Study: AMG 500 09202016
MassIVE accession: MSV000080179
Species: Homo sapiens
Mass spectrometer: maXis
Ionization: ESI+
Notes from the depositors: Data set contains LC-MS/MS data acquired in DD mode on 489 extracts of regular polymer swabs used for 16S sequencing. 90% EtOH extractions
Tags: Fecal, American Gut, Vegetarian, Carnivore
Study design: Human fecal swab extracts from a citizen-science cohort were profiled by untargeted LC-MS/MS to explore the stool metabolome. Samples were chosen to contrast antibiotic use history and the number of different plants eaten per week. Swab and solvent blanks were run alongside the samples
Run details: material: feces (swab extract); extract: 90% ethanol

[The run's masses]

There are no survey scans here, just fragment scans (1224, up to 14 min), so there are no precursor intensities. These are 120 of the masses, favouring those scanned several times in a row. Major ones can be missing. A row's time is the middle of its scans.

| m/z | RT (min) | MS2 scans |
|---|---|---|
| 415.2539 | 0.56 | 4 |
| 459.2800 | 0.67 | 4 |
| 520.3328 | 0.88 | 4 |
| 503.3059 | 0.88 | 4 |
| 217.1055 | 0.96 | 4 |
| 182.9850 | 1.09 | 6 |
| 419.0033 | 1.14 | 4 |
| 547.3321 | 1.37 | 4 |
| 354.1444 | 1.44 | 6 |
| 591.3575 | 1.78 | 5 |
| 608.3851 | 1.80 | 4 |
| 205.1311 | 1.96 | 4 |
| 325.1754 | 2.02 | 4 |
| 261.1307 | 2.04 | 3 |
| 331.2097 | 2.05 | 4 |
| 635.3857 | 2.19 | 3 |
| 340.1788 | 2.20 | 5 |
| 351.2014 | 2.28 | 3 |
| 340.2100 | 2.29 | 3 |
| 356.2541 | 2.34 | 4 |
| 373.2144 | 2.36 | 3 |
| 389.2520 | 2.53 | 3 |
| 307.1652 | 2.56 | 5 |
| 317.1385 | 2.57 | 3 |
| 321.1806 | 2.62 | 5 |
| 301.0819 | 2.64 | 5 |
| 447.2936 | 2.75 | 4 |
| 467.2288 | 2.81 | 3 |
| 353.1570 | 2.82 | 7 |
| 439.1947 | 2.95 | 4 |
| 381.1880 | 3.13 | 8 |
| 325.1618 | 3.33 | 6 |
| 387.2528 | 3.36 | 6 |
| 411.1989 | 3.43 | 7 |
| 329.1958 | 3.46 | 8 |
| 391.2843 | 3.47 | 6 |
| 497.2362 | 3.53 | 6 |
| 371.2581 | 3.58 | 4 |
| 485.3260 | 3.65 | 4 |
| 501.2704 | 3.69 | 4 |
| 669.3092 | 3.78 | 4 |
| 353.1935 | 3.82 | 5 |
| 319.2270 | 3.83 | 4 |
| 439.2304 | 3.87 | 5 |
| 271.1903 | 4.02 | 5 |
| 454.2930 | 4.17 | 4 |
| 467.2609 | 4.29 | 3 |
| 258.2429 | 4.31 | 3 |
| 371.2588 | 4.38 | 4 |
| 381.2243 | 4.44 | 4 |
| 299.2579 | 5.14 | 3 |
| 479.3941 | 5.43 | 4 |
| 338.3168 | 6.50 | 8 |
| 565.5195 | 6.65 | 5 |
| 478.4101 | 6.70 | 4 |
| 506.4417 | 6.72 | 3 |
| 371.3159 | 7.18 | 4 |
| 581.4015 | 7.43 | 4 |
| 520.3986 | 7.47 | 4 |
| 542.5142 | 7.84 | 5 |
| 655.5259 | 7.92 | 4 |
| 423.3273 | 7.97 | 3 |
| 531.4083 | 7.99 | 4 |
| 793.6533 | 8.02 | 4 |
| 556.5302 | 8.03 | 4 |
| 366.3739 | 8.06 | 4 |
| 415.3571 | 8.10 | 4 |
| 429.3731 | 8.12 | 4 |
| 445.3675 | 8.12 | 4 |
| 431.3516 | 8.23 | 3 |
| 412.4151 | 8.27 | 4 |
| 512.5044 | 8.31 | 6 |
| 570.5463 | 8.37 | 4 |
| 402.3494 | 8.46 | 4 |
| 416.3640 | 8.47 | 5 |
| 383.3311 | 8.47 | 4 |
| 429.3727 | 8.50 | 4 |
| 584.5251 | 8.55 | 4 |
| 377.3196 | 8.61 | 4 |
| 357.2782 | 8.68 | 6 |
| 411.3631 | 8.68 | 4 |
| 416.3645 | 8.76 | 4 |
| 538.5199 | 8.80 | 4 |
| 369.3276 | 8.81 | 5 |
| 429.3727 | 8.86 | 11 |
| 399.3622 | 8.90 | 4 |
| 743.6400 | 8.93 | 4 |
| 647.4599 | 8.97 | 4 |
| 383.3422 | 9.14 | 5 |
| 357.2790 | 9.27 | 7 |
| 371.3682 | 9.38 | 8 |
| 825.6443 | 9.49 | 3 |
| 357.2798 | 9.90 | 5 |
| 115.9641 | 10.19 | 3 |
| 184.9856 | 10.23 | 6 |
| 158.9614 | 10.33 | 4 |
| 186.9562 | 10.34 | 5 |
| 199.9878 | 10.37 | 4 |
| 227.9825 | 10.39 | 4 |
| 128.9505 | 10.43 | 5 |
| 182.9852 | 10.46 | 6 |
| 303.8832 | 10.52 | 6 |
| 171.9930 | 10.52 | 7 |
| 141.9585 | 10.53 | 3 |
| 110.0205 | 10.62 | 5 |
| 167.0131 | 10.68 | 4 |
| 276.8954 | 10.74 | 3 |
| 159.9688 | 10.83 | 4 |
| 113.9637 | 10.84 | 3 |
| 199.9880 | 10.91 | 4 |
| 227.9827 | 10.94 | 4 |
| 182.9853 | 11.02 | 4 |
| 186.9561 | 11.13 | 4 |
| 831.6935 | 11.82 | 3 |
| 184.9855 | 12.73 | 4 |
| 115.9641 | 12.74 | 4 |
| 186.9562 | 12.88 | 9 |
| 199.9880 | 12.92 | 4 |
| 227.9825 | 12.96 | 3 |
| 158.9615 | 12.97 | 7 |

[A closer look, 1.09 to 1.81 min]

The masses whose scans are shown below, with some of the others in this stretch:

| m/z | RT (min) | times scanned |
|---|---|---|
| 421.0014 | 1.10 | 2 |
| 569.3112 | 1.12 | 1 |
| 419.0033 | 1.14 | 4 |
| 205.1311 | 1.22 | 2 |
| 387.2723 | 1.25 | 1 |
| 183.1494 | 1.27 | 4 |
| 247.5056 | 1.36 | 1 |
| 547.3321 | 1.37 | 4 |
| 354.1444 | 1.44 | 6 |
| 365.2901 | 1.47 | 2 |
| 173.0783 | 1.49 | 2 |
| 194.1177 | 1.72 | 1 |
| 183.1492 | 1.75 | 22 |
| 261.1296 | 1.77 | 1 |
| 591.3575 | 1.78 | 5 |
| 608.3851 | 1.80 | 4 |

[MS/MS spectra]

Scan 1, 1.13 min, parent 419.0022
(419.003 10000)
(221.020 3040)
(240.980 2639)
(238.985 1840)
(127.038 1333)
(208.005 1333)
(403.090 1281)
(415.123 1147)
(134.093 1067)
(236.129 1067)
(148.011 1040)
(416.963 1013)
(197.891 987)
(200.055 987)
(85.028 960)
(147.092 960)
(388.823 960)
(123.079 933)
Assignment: By mass alone: 147.092 C9H11N2+, 85.028 C4H5O2+. Formula: undetermined. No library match.

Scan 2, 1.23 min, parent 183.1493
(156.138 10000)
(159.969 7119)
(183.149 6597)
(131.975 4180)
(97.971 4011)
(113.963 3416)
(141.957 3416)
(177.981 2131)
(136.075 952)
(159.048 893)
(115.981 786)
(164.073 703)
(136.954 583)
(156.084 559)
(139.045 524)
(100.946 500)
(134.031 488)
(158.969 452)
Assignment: Precursor loses HCN to 156.138. Likely formula C10H18N2O ([M+H]+, ion C10H19N2O+). Some main peaks are unassigned, so the spectrum may be mixed.

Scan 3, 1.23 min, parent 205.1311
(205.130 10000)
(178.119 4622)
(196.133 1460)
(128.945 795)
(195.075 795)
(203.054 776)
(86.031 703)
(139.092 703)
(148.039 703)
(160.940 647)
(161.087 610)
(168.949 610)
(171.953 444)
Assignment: Composition C10H18N2NaO+; not identified further. A better scan would help confirm this.

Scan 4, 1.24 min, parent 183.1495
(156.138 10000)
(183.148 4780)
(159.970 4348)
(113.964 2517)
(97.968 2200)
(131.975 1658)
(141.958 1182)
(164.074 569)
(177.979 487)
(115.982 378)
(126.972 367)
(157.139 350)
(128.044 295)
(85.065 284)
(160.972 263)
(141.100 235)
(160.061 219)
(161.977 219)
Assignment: Precursor loses HCN to 156.138. Likely formula C10H18N2O ([M+H]+, ion C10H19N2O+).

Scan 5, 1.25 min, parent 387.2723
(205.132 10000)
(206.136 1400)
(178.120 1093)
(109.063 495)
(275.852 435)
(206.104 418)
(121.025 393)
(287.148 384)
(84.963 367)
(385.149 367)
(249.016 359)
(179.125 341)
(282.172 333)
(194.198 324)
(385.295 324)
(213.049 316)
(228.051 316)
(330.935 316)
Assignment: Composition C20H36N4NaO2+; not identified further. This ion alone may not settle the call.

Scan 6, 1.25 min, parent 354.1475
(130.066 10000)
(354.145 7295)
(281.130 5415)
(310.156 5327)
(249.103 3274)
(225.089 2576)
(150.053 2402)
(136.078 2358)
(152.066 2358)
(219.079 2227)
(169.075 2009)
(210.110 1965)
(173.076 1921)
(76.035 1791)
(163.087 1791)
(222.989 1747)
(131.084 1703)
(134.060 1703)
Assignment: By mass alone: 130.066 C9H8N+. Often a marker: 130.066 (indole methylene); isomers are possible. Formula: undetermined. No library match.

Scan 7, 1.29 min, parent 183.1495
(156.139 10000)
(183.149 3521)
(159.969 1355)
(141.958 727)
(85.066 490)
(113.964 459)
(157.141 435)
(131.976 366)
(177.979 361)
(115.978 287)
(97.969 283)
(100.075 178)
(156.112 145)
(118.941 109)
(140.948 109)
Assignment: Precursor loses HCN to 156.139. Likely formula C10H18N2O ([M+H]+, ion C10H19N2O+). A better scan would help confirm this.

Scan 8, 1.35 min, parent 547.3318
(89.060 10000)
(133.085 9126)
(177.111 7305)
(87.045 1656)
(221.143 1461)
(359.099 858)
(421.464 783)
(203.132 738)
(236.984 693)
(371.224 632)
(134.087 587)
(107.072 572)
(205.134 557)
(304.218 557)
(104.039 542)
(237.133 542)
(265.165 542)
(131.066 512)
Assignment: [M+H]+ of C24H50O13, probably dodecaethylene glycol, OCCOCCOCCOCCOCCOCCOCCOCCOCCOCCOCCOCCO. A better scan would help confirm this.
Chance of each structure for C24H50O13 [M+H]+: 0.77 dodecaethylene glycol, OCCOCCOCCOCCOCCOCCOCCOCCOCCOCCOCCOCCO | 0.05 OCCOCCOCCOCCOCCOCCCCOCCOCCOCCOCCOCCOO | 0.18 not listed

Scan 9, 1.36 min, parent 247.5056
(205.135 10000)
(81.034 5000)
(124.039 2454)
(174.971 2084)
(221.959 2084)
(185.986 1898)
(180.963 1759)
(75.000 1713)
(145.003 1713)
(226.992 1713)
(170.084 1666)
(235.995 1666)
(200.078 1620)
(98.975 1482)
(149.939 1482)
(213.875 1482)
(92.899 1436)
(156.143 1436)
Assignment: Formula: undetermined. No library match.

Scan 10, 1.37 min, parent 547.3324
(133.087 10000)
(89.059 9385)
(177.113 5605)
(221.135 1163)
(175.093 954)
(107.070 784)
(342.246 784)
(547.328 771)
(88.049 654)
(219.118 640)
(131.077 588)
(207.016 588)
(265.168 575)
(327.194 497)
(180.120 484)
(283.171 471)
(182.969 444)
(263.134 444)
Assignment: [M+H]+ of C24H50O13, probably dodecaethylene glycol, OCCOCCOCCOCCOCCOCCOCCOCCOCCOCCOCCOCCO.
Chance of each structure for C24H50O13 [M+H]+: 0.83 dodecaethylene glycol, OCCOCCOCCOCCOCCOCCOCCOCCOCCOCCOCCOCCO | 0.05 OCCOCCOCCOCCOCCOCCCCOCCOCCOCCOCCOCCOO | 0.12 not listed

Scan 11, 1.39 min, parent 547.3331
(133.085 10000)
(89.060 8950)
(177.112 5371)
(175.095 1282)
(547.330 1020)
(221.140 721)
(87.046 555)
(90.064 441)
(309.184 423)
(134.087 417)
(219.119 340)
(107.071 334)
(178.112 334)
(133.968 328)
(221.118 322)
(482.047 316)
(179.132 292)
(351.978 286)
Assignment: [M+H]+ of C24H50O13, probably dodecaethylene glycol, OCCOCCOCCOCCOCCOCCOCCOCCOCCOCCOCCOCCO. A better scan would help confirm this.
Chance of each structure for C24H50O13 [M+H]+: 0.77 dodecaethylene glycol, OCCOCCOCCOCCOCCOCCOCCOCCOCCOCCOCCOCCO | 0.05 OCCOCCOCCOCCOCCOCCCCOCCOCCOCCOCCOCCOO | 0.18 not listed

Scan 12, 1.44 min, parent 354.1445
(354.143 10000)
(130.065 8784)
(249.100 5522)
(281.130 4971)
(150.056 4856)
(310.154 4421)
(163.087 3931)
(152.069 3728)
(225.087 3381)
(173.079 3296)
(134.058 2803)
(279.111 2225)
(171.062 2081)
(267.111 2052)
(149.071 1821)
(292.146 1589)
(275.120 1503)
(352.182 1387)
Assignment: Precursor loses CO2 to 310.154. Best ion formula, uncertain: C19H20N3O4+.

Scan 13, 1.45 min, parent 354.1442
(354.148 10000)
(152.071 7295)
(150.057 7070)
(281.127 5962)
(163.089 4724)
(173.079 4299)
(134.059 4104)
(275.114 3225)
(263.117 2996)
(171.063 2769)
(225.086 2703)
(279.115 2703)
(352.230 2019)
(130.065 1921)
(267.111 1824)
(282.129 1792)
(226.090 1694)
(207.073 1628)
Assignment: By mass alone: 130.065 C9H8N+. Often a marker: 130.065 (indole methylene); isomers are possible. Formula: undetermined. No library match.

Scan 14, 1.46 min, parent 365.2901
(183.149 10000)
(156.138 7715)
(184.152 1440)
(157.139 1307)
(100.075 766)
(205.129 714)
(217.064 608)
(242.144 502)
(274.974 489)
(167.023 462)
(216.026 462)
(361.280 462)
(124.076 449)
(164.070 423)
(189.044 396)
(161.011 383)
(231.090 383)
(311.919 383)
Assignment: Best ion formula, uncertain: C20H37N4O2+. This ion alone may not settle the call.

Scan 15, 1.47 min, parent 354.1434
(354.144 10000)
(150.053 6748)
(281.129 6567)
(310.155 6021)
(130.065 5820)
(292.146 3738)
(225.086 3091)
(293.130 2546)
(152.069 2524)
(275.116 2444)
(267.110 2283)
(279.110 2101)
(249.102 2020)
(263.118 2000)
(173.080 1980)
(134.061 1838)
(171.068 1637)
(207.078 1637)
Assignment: Precursor loses CO2 to 310.155, C2H5NO2 to 279.110. Likely formula C19H19N3O4 ([M+H]+, ion C19H20N3O4+).
Chance of each structure for C19H19N3O4 [M+H]+: 0.46 Cc1ncc(CO)c(C2NC(C(=O)O)Cc3c2[nH]c2ccccc32)c1O | 0.09 Cc1ncc(CO)c(C=NC(Cc2c[nH]c3ccccc23)C(=O)O)c1O | 0.03 O=C(O)C1=CC(=CC=NC(Cc2c[nH]c3ccccc23)C(=O)O)CCN1 | 0.42 not listed

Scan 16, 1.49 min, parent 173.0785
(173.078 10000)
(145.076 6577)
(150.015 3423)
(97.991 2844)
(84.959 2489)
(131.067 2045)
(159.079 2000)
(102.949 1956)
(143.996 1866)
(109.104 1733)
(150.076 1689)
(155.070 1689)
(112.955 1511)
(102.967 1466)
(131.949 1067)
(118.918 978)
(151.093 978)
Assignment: Composition C6H14NaO4+; not identified further. This ion alone may not settle the call. Some main peaks are unassigned, so the spectrum may be mixed.

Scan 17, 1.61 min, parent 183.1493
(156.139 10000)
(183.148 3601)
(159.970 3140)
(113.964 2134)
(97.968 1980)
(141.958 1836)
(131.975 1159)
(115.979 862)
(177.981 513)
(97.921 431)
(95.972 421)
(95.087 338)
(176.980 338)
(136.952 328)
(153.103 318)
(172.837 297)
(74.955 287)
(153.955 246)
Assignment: Precursor loses HCN to 156.139. Composition C10H19N2O+; not identified further. A better scan would help confirm this.

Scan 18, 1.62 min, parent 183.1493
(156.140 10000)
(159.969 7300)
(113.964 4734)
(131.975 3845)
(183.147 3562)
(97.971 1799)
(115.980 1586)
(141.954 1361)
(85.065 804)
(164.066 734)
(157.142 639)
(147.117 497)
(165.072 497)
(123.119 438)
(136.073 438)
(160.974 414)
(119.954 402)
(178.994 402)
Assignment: Composition C10H19N2O+; not identified further. A better scan would help confirm this. Some main peaks are unassigned, so the spectrum may be mixed.

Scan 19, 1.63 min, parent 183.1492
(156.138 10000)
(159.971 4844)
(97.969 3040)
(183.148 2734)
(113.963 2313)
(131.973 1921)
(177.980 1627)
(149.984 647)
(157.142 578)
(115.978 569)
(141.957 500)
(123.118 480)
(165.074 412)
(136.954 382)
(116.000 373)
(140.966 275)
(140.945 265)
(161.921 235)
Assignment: Precursor loses HCN to 156.138. Likely formula C10H18N2O ([M+H]+, ion C10H19N2O+). Some main peaks are unassigned, so the spectrum may be mixed.

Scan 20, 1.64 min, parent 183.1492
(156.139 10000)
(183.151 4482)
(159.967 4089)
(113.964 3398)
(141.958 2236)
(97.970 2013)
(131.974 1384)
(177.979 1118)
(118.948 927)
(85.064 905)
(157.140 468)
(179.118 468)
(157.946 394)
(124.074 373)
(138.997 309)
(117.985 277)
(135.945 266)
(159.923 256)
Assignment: Precursor loses HCN to 156.139. Composition C10H19N2O+; not identified further. A better scan would help confirm this.

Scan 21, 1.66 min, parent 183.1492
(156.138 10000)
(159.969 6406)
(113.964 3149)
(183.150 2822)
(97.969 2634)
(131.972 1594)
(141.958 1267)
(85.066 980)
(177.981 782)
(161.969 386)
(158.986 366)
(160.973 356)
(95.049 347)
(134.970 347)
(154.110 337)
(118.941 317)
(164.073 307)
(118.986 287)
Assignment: Precursor loses HCN to 156.138. Likely formula C10H18N2O ([M+H]+, ion C10H19N2O+). Some main peaks are unassigned, so the spectrum may be mixed.

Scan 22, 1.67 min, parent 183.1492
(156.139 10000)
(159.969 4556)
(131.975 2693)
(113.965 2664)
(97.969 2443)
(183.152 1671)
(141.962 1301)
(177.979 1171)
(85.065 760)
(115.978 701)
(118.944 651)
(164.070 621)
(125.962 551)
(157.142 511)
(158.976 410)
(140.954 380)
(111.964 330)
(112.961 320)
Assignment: Precursor loses HCN to 156.139. Likely formula C10H18N2O ([M+H]+, ion C10H19N2O+). Some main peaks are unassigned, so the spectrum may be mixed.

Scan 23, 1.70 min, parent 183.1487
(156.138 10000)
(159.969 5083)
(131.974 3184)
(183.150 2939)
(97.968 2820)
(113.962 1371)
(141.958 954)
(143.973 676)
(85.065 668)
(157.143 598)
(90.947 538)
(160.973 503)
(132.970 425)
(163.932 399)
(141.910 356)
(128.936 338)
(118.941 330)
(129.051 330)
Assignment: Precursor loses HCN to 156.138. Likely formula C10H18N2O ([M+H]+, ion C10H19N2O+).

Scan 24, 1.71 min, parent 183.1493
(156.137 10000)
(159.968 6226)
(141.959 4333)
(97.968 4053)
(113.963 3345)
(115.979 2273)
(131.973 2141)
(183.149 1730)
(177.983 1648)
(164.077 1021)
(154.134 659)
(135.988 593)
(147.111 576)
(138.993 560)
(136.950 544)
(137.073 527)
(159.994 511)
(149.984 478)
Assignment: Composition C10H19N2O+; not identified further. A better scan would help confirm this. Some main peaks are unassigned, so the spectrum may be mixed.

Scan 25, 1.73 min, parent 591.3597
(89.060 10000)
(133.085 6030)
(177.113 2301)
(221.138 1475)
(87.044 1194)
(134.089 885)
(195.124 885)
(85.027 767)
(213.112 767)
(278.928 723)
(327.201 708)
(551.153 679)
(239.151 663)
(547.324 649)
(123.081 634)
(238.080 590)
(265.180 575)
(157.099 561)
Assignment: [M+H]+ of C26H54O14, probably HO-PEG13-OH, OCCOCCOCCOCCOCCOCCOCCOCCOCCOCCOCCOCCOCCO. Likely class: Organooxygen compounds.
Chance of each structure for C26H54O14 [M+H]+: 0.83 HO-PEG13-OH, OCCOCCOCCOCCOCCOCCOCCOCCOCCOCCOCCOCCOCCO | 0.17 not listed

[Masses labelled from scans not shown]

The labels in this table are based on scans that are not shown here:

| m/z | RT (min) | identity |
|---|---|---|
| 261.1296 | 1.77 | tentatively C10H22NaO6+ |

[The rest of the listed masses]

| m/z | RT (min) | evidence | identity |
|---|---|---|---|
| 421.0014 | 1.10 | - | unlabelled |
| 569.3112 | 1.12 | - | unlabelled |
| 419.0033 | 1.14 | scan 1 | unlabelled |
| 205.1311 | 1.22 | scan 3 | probably C10H18N2NaO+ |
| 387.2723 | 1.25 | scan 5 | probably C20H36N4NaO2+ |
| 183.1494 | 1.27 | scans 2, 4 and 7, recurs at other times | probably C10H18N2O [M+H]+ (the spectrum may be mixed) (perhaps background, or a peak's tail) |
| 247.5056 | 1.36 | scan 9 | unlabelled |
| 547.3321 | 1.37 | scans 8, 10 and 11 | likely dodecaethylene glycol, C24H50O13 [M+H]+, usually a lab contaminant |
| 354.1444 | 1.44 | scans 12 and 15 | probably C19H19N3O4 [M+H]+ |
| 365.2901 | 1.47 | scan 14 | tentatively C20H37N4O2+ |
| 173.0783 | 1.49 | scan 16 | probably C6H14NaO4+ (the spectrum may be mixed) |
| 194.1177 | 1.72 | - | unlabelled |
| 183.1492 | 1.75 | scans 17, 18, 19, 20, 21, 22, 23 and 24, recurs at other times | probably C10H18N2O [M+H]+ (the spectrum may be mixed) (perhaps background, or a peak's tail) |
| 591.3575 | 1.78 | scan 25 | likely HO-PEG13-OH, C26H54O14 [M+H]+, usually a lab contaminant |
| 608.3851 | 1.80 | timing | probably [M+NH4]+ of the molecule that gives 591.3575 (likely HO-PEG13-OH), usually a lab contaminant |

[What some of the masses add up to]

- At 1.78 min, 2 masses probably come from one molecule, likely HO-PEG13-OH (C26H54O14), usually a lab contaminant: 591.3575 [M+H]+ and 608.3851 [M+NH4]+.